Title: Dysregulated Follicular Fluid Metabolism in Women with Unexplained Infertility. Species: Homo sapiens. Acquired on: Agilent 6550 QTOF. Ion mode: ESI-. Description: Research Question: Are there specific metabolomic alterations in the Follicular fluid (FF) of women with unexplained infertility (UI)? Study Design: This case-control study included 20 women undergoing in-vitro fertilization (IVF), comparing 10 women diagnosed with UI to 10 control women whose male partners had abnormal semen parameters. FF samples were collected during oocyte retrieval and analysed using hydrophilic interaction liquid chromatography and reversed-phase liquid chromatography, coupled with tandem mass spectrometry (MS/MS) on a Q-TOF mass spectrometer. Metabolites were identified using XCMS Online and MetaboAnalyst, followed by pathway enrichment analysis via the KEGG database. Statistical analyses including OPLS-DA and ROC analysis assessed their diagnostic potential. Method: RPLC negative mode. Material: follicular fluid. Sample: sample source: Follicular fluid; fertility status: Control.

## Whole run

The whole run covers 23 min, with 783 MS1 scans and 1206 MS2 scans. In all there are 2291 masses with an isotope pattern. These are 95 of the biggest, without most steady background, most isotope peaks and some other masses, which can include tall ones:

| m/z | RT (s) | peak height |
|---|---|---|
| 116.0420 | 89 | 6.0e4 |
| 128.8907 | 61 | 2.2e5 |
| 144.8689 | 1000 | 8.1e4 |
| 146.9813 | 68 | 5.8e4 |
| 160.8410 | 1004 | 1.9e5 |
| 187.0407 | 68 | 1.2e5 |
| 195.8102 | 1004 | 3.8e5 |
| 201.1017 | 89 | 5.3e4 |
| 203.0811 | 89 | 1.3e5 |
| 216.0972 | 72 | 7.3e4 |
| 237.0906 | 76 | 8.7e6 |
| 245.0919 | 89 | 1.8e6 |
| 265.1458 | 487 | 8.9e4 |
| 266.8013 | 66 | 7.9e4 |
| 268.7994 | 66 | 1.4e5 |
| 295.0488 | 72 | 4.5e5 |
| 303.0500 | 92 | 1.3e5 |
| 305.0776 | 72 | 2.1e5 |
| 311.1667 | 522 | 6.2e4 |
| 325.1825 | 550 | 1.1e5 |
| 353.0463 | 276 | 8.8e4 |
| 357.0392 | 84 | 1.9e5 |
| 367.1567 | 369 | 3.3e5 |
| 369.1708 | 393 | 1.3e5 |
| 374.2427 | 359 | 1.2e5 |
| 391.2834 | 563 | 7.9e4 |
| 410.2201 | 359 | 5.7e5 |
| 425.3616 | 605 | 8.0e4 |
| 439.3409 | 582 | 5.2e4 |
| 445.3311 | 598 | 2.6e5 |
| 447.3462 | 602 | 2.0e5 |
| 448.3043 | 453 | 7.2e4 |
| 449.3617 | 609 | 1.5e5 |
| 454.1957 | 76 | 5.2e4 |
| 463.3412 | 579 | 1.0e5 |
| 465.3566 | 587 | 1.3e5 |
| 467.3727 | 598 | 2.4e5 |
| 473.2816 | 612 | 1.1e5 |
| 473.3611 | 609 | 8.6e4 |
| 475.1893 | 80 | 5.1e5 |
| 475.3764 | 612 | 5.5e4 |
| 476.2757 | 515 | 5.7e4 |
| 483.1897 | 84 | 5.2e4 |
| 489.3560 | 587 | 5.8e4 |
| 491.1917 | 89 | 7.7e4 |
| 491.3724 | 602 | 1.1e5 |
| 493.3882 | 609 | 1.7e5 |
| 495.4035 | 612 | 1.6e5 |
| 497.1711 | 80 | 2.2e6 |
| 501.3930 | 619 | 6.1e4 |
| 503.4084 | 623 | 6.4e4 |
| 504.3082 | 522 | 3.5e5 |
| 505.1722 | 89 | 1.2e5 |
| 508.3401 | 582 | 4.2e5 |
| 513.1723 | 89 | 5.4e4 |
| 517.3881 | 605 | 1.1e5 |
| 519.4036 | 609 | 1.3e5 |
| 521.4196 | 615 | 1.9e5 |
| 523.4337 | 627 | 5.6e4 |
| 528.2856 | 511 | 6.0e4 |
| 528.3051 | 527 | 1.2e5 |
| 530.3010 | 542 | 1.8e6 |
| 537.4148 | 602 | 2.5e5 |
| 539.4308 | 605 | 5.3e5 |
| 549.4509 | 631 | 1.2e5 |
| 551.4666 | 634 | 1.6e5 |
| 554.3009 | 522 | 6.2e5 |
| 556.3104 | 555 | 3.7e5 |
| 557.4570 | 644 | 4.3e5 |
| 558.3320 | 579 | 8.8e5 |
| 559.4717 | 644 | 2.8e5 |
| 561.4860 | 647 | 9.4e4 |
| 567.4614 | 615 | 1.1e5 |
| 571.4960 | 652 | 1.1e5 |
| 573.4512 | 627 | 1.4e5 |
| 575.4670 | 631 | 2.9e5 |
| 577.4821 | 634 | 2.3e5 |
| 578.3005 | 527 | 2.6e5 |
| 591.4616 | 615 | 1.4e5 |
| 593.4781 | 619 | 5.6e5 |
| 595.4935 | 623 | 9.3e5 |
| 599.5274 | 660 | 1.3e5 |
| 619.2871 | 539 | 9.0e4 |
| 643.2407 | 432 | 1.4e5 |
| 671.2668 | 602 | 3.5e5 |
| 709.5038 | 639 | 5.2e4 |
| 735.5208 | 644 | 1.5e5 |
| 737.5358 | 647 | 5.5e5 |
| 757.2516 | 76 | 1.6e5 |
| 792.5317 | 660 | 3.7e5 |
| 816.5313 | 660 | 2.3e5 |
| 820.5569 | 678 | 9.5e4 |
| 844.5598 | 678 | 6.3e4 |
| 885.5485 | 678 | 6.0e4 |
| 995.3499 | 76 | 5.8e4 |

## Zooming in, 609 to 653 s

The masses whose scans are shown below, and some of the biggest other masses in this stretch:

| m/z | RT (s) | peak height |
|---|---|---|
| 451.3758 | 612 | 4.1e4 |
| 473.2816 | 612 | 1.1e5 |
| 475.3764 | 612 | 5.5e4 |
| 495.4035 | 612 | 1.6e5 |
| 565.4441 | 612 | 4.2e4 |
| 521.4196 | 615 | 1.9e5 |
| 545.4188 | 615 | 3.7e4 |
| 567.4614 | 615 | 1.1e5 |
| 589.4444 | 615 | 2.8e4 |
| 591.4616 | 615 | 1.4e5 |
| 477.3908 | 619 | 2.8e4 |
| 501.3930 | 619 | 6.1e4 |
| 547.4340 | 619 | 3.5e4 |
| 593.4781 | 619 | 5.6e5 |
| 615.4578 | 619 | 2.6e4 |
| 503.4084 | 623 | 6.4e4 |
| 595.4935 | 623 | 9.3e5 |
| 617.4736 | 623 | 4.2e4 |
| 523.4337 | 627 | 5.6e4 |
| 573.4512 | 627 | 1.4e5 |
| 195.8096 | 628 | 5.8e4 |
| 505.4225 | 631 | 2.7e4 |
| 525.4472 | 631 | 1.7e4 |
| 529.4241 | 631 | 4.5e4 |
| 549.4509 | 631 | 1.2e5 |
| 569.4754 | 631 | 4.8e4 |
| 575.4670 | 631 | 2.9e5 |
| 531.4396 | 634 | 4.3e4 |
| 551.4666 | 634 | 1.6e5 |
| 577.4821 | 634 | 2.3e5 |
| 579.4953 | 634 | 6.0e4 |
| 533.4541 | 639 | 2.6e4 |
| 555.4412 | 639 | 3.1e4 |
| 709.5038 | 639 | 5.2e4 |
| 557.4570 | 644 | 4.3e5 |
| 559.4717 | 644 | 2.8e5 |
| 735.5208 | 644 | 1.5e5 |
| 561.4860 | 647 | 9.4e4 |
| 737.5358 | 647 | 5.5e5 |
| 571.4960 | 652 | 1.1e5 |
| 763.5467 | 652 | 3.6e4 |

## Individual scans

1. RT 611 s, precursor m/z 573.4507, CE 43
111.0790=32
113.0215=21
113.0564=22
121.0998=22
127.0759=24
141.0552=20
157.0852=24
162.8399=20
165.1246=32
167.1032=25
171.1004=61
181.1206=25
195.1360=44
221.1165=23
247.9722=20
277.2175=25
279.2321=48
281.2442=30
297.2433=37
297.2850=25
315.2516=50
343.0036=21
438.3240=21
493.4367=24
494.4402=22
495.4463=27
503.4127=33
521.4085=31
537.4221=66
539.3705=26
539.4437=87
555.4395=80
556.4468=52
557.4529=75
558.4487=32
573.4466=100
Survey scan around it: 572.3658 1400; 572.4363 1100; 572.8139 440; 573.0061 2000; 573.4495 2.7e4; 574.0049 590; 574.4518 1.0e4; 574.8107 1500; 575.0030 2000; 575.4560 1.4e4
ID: Losses from the precursor: H2O to 555.4395. Fragments with one fitting formula: 141.0552 C7H9O3-, 127.0759 C7H11O2-.

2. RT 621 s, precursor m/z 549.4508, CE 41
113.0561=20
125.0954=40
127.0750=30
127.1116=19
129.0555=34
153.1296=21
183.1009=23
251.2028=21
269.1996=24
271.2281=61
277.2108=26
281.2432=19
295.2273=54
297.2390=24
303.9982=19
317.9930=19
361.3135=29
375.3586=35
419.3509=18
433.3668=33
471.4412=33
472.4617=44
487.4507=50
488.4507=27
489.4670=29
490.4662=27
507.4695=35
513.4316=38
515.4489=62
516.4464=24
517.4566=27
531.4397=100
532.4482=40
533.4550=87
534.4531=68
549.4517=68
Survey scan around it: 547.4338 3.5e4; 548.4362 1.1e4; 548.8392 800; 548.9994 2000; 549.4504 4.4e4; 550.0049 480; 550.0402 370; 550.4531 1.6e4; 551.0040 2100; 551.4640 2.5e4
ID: Ion formula probably C33H62N2O2P-. A better scan would help confirm this.

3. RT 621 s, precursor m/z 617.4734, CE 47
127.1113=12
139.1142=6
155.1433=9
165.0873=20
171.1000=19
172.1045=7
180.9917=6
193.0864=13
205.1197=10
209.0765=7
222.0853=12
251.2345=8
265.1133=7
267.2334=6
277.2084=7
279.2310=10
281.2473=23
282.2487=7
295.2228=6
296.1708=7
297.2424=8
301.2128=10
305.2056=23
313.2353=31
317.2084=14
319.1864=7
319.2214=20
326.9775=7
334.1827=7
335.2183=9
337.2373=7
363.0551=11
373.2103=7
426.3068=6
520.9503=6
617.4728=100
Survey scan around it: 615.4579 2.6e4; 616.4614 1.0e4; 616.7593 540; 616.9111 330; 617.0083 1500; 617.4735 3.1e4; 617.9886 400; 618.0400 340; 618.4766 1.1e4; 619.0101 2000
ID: Ion C36H66NaO6-, likely [M+Na-2H]- of C36H68O6; structure open. Another ion of the same compound would help confirm this. Confidence 0.91.
Annotated peaks: 127.1113 = C8H15O-; 155.1433 = C10H19O-; 193.0864 = C11H13O3-; 205.1197 = C11H18NaO2-; 279.2310 = C18H31O2-; 281.2473 = C18H33O2-; 295.2228 = C16H32NaO3-; 297.2424 = C18H33O3-; 301.2128 = C18H30NaO2-; 305.2056 = C17H30NaO3-; 319.1864 = C17H28NaO4-; 319.2214 = C18H32NaO3-; 337.2373 = C20H33O4-; 617.4728 = C36H66NaO6- (precursor)

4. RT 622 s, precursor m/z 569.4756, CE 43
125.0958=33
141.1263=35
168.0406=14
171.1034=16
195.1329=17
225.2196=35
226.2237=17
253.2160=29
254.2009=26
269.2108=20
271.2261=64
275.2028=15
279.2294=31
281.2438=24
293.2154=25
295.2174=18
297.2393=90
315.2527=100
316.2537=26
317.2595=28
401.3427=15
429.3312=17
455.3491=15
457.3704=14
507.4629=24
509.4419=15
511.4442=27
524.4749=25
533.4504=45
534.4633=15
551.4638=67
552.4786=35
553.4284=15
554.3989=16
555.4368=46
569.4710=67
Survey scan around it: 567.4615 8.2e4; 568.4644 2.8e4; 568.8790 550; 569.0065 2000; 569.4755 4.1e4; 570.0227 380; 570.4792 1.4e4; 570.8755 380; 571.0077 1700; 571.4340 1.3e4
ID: Ion formula probably C34H65O6-. Confidence 0.78.
Annotated peaks: 125.0958 = C8H13O-; 168.0406 = C8H8O4-•; 225.2196 = C15H29O-; 253.2160 = C16H29O2-; 254.2009 = C19H26-•; 269.2108 = C16H29O3-; 271.2261 = C16H31O3-; 279.2294 = C18H31O2-; 297.2393 = C18H33O3-; 315.2527 = C18H35O4-; 533.4504 = C34H61O4-; 534.4633 = C34H62O4-•; 551.4638 = C34H63O5-; 569.4710 = C34H65O6- (precursor)

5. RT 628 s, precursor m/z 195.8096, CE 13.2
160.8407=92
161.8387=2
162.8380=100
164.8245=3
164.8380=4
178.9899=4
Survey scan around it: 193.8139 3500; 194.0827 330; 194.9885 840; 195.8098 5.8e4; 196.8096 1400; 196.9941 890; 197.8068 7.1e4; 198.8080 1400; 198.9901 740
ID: Likely inorganic or metal-containing ion. Confidence 0.80.

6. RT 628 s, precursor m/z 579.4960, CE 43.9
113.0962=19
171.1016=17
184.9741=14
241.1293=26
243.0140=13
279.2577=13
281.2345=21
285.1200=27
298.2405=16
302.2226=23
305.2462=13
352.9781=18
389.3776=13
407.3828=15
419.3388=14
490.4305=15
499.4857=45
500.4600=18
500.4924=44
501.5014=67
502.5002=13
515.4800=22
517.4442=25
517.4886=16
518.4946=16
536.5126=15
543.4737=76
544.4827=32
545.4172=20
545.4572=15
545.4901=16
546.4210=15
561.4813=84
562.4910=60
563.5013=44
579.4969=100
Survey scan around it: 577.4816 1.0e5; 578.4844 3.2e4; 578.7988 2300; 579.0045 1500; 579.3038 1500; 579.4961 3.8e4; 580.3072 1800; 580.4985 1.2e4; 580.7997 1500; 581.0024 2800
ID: Ion formula probably C36H67O5-. Confidence 0.54.
Annotated peaks: 113.0962 = C7H13O-; 171.1016 = C9H15O3-; 302.2226 = C20H30O2-•; 305.2462 = C20H33O2-; 389.3776 = C27H49O-; 499.4857 = C35H63O-; 500.4924 = C35H64O-•; 501.5014 = C35H65O-; 515.4800 = C35H63O2-; 543.4737 = C36H63O3-; 544.4827 = C36H64O3-•; 561.4813 = C36H65O4-; 562.4910 = C36H66O4-•; 579.4969 = C36H67O5- (precursor)

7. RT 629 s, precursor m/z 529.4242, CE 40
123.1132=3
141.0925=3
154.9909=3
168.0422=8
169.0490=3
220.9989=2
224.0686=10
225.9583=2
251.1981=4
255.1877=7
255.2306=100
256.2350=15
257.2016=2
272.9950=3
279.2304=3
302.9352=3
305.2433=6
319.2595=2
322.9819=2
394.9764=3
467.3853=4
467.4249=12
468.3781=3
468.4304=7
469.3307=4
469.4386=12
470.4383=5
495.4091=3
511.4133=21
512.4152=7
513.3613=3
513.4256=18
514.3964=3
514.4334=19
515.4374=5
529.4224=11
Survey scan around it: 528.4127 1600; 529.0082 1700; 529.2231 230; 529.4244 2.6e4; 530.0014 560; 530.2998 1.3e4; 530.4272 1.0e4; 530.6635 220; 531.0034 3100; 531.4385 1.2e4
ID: Ranked ion formulas (unconfirmed): C34H57O4-, score 0.86. Top candidate: [M-H]- of C34H58O4. Under C34H57O4-: fragment formulas: 511.4133 C34H55O3-, 255.2306 C16H31O2-, 251.1981 C16H27O2-. Losses from the precursor: H2O to 511.4133.

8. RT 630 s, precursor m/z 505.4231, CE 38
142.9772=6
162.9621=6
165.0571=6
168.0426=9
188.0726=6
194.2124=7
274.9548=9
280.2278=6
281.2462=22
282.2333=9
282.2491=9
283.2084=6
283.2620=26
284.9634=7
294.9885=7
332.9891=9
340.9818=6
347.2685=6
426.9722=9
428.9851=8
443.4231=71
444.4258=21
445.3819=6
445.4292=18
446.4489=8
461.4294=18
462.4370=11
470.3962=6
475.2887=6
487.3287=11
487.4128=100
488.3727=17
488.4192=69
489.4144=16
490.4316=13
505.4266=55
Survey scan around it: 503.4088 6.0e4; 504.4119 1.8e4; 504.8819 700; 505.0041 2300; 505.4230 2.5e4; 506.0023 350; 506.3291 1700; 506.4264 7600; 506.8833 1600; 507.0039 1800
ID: Ranked ion formulas (unconfirmed): C32H57O4-, score 0.92. Top candidate: [M-H]- of C32H58O4. Under C32H57O4-: assigned product ions: 487.4128 C32H55O3-, 443.4231 C31H55O-, 283.2620 C18H35O2-, 281.2462 C18H33O2-. Losses from the precursor: H2O to 487.4128.

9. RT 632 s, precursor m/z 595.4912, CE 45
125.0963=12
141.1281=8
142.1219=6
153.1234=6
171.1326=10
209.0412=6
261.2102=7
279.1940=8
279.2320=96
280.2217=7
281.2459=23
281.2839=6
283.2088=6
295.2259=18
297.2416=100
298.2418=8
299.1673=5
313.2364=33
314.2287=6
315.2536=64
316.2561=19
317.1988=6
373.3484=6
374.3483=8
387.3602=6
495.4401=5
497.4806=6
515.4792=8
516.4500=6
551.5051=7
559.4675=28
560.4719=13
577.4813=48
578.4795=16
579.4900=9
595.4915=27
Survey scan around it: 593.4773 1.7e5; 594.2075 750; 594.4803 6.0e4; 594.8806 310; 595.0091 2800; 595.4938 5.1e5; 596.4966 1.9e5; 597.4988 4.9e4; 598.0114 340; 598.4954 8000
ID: Elutes with scan 3, and the two masses fit one molecule, C36H68O6, as [M+Na-2H]- there and [M-H]- here. So this ion is probably C36H67O6-.
Annotated peaks: 125.0963 = C8H13O-; 141.1281 = C9H17O-; 279.1940 = C17H27O3-; 279.2320 = C18H31O2-; 281.2459 = C18H33O2-; 281.2839 = C19H37O-; 295.2259 = C18H31O3-; 297.2416 = C18H33O3-; 313.2364 = C18H33O4-; 387.3602 = C27H47O-; 495.4401 = C31H59O4-; 515.4792 = C35H63O2-; 559.4675 = C36H63O4-; 577.4813 = C36H65O5-; 595.4915 = C36H67O6- (precursor)

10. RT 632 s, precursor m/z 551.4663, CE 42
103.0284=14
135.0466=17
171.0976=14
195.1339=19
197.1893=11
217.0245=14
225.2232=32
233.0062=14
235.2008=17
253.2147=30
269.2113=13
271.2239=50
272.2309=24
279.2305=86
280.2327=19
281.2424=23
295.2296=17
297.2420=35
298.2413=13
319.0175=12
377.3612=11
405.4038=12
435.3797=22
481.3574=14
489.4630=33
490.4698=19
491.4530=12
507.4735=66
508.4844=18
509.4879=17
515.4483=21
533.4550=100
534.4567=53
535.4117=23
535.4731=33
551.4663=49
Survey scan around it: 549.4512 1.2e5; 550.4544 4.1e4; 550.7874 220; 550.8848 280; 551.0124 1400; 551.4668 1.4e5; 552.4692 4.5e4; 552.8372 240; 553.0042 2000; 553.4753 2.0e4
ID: Ion formula probably C34H63O5-. A better scan would help confirm this.

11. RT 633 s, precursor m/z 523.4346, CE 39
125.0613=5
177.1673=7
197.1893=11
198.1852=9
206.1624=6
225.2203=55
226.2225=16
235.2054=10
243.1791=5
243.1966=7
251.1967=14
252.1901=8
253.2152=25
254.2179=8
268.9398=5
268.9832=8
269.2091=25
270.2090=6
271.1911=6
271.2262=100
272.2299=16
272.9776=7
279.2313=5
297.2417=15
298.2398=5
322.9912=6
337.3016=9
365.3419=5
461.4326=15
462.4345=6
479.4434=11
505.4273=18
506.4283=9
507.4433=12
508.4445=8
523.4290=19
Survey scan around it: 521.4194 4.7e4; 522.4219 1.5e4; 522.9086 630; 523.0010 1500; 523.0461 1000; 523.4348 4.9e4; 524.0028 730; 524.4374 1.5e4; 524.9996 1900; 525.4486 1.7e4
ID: Ion formula probably C32H59O5-. Confidence 0.81.
Annotated peaks: 197.1893 = C13H25O-; 225.2203 = C15H29O-; 235.2054 = C16H27O-; 253.2152 = C16H29O2-; 269.2091 = C16H29O3-; 271.2262 = C16H31O3-; 279.2313 = C18H31O2-; 297.2417 = C18H33O3-; 461.4326 = C31H57O2-; 479.4434 = C31H59O3-; 523.4290 = C32H59O5- (precursor)

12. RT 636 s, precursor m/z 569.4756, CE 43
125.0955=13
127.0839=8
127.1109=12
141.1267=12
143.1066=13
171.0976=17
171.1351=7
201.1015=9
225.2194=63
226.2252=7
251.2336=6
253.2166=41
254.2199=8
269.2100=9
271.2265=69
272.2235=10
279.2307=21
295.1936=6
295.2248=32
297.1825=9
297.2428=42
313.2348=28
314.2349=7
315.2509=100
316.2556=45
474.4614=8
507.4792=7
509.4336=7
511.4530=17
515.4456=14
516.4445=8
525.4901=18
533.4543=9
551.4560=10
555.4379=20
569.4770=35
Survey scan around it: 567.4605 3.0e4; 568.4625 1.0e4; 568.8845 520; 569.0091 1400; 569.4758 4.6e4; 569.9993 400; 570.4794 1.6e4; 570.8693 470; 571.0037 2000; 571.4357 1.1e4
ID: Ion formula probably C34H65O6-. Confidence 0.82.
Annotated peaks: 125.0955 = C8H13O-; 127.1109 = C8H15O-; 141.1267 = C9H17O-; 143.1066 = C8H15O2-; 225.2194 = C15H29O-; 253.2166 = C16H29O2-; 269.2100 = C16H29O3-; 271.2265 = C16H31O3-; 279.2307 = C18H31O2-; 295.2248 = C18H31O3-; 297.2428 = C18H33O3-; 313.2348 = C18H33O4-; 315.2509 = C18H35O4-; 515.4456 = C34H59O3-; 533.4543 = C34H61O4-; 569.4770 = C34H65O6- (precursor)

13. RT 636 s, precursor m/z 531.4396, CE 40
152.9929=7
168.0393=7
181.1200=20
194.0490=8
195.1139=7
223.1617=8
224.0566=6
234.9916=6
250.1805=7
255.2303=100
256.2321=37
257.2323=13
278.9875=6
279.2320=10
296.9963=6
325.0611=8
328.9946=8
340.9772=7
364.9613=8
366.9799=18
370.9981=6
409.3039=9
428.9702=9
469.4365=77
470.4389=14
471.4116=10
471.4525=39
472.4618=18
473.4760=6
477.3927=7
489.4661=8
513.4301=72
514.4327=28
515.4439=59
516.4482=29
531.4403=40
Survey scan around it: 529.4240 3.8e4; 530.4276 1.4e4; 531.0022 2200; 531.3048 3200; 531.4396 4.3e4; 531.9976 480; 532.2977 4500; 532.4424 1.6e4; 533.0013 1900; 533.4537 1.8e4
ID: This mass peaks at the same time as that of scan 2, whose fragments include this mass, so it may be a piece formed before the scan. Without that clue: Ion formula probably C34H59O4-. Confidence 0.81.
Annotated peaks: 255.2303 = C16H31O2-; 279.2320 = C18H31O2-; 469.4365 = C33H57O-; 477.3927 = C30H53O4-; 513.4301 = C34H57O3-; 531.4403 = C34H59O4- (precursor)

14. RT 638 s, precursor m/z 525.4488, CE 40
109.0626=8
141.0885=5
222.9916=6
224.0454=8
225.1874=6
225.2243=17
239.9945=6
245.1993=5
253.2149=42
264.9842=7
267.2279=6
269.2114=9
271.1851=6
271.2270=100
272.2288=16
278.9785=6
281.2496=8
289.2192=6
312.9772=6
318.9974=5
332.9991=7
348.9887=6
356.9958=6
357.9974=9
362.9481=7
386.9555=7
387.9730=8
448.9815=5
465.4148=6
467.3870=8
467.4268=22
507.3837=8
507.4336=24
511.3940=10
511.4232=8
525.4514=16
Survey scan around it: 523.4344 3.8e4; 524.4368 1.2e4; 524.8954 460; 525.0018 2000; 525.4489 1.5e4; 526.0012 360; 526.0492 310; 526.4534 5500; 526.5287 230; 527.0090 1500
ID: Ion formula C32H61O5-; adduct and structure open. Confidence 0.93.
Annotated peaks: 253.2149 = C16H29O2-; 269.2114 = C16H29O3-; 271.2270 = C16H31O3-; 525.4514 = C32H61O5- (precursor)

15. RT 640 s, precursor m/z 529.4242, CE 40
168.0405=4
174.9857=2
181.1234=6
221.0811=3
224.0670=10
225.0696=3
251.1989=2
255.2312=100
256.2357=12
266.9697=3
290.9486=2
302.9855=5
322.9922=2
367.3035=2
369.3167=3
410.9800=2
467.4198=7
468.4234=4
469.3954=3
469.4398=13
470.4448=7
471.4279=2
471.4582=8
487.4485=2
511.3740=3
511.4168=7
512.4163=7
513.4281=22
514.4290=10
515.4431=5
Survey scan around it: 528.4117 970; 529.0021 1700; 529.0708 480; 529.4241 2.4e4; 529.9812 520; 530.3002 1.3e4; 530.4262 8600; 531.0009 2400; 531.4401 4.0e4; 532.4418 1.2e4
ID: Ranked ion formulas (unconfirmed): C34H57O4-, score 0.86. Top candidate: [M-H]- of C34H58O4. Under C34H57O4-: fragment formulas: 467.4198 C33H55O-, 255.2312 C16H31O2-.

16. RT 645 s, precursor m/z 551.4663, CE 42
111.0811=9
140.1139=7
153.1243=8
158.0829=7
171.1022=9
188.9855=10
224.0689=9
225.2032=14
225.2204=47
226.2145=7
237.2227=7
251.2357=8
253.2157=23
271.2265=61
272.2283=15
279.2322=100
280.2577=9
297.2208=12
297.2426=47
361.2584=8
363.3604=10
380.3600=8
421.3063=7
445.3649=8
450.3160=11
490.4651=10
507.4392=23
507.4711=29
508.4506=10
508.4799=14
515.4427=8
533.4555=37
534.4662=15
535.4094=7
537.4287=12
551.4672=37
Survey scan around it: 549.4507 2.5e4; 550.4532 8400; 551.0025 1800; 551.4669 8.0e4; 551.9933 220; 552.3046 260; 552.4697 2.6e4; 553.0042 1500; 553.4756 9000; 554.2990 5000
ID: Ion formula probably C34H63O5-. A better scan would help confirm this. Confidence 0.80.
Annotated peaks: 111.0811 = C7H11O-; 171.1022 = C9H15O3-; 225.2204 = C15H29O-; 251.2357 = C17H31O-; 253.2157 = C16H29O2-; 271.2265 = C16H31O3-; 279.2322 = C18H31O2-; 297.2208 = C21H29O-; 297.2426 = C18H33O3-; 363.3604 = C25H47O-; 507.4392 = C32H59O4-; 507.4711 = C33H63O3-; 515.4427 = C34H59O3-; 533.4555 = C34H61O4-; 551.4672 = C34H63O5- (precursor)

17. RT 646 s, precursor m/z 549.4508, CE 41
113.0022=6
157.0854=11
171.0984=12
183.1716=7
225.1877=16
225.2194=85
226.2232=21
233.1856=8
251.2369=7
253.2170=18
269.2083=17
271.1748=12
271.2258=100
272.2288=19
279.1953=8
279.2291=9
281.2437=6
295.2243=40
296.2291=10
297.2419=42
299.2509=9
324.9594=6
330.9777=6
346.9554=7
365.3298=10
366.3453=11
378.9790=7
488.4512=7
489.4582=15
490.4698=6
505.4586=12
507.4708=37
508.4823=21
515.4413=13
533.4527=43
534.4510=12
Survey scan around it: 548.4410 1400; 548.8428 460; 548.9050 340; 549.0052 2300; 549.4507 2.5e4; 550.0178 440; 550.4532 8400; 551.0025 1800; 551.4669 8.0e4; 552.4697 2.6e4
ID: Ranked ion formulas (unconfirmed): C34H61O5-, score 0.34. Losses from the precursor: CO2 to 505.4586.

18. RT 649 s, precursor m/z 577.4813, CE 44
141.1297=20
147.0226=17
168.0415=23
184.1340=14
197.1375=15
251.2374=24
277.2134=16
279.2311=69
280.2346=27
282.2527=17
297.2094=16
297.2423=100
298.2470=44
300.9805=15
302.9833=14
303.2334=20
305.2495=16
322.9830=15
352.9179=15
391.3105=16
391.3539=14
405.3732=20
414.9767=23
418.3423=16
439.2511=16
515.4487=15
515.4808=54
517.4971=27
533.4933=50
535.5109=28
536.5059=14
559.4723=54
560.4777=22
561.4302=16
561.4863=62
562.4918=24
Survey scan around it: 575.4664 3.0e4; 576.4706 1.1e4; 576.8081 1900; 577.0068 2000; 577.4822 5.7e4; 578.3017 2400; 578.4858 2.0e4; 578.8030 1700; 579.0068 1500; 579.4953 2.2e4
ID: Ion formula probably C36H65O5-.

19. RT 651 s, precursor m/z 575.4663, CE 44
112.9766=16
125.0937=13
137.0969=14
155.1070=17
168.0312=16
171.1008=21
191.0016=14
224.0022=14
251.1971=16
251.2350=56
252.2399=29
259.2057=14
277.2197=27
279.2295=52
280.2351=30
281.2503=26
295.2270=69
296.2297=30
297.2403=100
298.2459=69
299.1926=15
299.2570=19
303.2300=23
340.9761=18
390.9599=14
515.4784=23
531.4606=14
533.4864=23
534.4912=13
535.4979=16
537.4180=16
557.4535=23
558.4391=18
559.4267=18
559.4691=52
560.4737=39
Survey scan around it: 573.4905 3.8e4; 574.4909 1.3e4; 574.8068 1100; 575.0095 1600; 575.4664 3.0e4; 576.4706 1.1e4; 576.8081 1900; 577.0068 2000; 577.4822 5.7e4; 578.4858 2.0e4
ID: Ion formula probably C36H63O5-.

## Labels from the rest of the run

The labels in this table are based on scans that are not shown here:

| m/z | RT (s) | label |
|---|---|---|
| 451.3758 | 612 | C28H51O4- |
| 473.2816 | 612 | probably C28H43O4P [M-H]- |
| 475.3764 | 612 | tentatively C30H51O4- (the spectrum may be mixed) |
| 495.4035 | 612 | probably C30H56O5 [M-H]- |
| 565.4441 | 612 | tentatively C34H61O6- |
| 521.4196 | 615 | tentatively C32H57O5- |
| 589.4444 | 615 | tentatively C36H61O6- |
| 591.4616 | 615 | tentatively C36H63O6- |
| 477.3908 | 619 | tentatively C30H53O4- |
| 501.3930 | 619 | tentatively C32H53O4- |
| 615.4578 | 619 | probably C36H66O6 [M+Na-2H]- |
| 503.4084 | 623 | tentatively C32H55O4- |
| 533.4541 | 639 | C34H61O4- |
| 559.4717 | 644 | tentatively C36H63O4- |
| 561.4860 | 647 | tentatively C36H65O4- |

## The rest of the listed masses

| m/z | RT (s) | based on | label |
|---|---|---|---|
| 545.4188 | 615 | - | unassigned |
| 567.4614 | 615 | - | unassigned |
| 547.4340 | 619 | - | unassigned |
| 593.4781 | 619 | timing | probably [M-H]- of the molecule that gives 615.4578 (C36H66O6) |
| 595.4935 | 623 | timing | probably [M-H]- of the molecule that gives 617.4736 (C36H68O6) |
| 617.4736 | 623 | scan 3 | probably C36H68O6 [M+Na-2H]- |
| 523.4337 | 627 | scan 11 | tentatively C32H59O5- |
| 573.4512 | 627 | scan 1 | unassigned |
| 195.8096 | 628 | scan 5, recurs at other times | probably an inorganic or metal-containing ion (perhaps background, or a peak's tail) |
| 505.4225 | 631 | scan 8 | unassigned |
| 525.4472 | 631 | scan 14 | C32H61O5- |
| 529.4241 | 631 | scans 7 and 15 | unassigned |
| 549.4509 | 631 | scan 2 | tentatively C33H62N2O2P- |
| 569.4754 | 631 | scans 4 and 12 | tentatively C34H65O6- |
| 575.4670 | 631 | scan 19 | tentatively C36H63O5- |
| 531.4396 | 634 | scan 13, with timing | C34H59O4-, probably an in-source fragment of the molecule that gives 549.4509 (tentatively C33H62N2O2P-) |
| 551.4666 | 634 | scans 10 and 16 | tentatively C34H63O5- |
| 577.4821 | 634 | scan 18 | tentatively C36H65O5- |
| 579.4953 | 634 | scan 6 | tentatively C36H67O5- |
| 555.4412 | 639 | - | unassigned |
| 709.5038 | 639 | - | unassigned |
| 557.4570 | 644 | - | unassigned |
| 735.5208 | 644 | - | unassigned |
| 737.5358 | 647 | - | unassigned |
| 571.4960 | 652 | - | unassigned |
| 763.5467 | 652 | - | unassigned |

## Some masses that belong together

- At 619 s, 2 masses probably come from one molecule, C36H66O6: 615.4578 [M+Na-2H]- and 593.4781 [M-H]-.
- At 623 s, 2 masses probably come from one molecule, C36H68O6: 617.4736 [M+Na-2H]- and 595.4935 [M-H]-.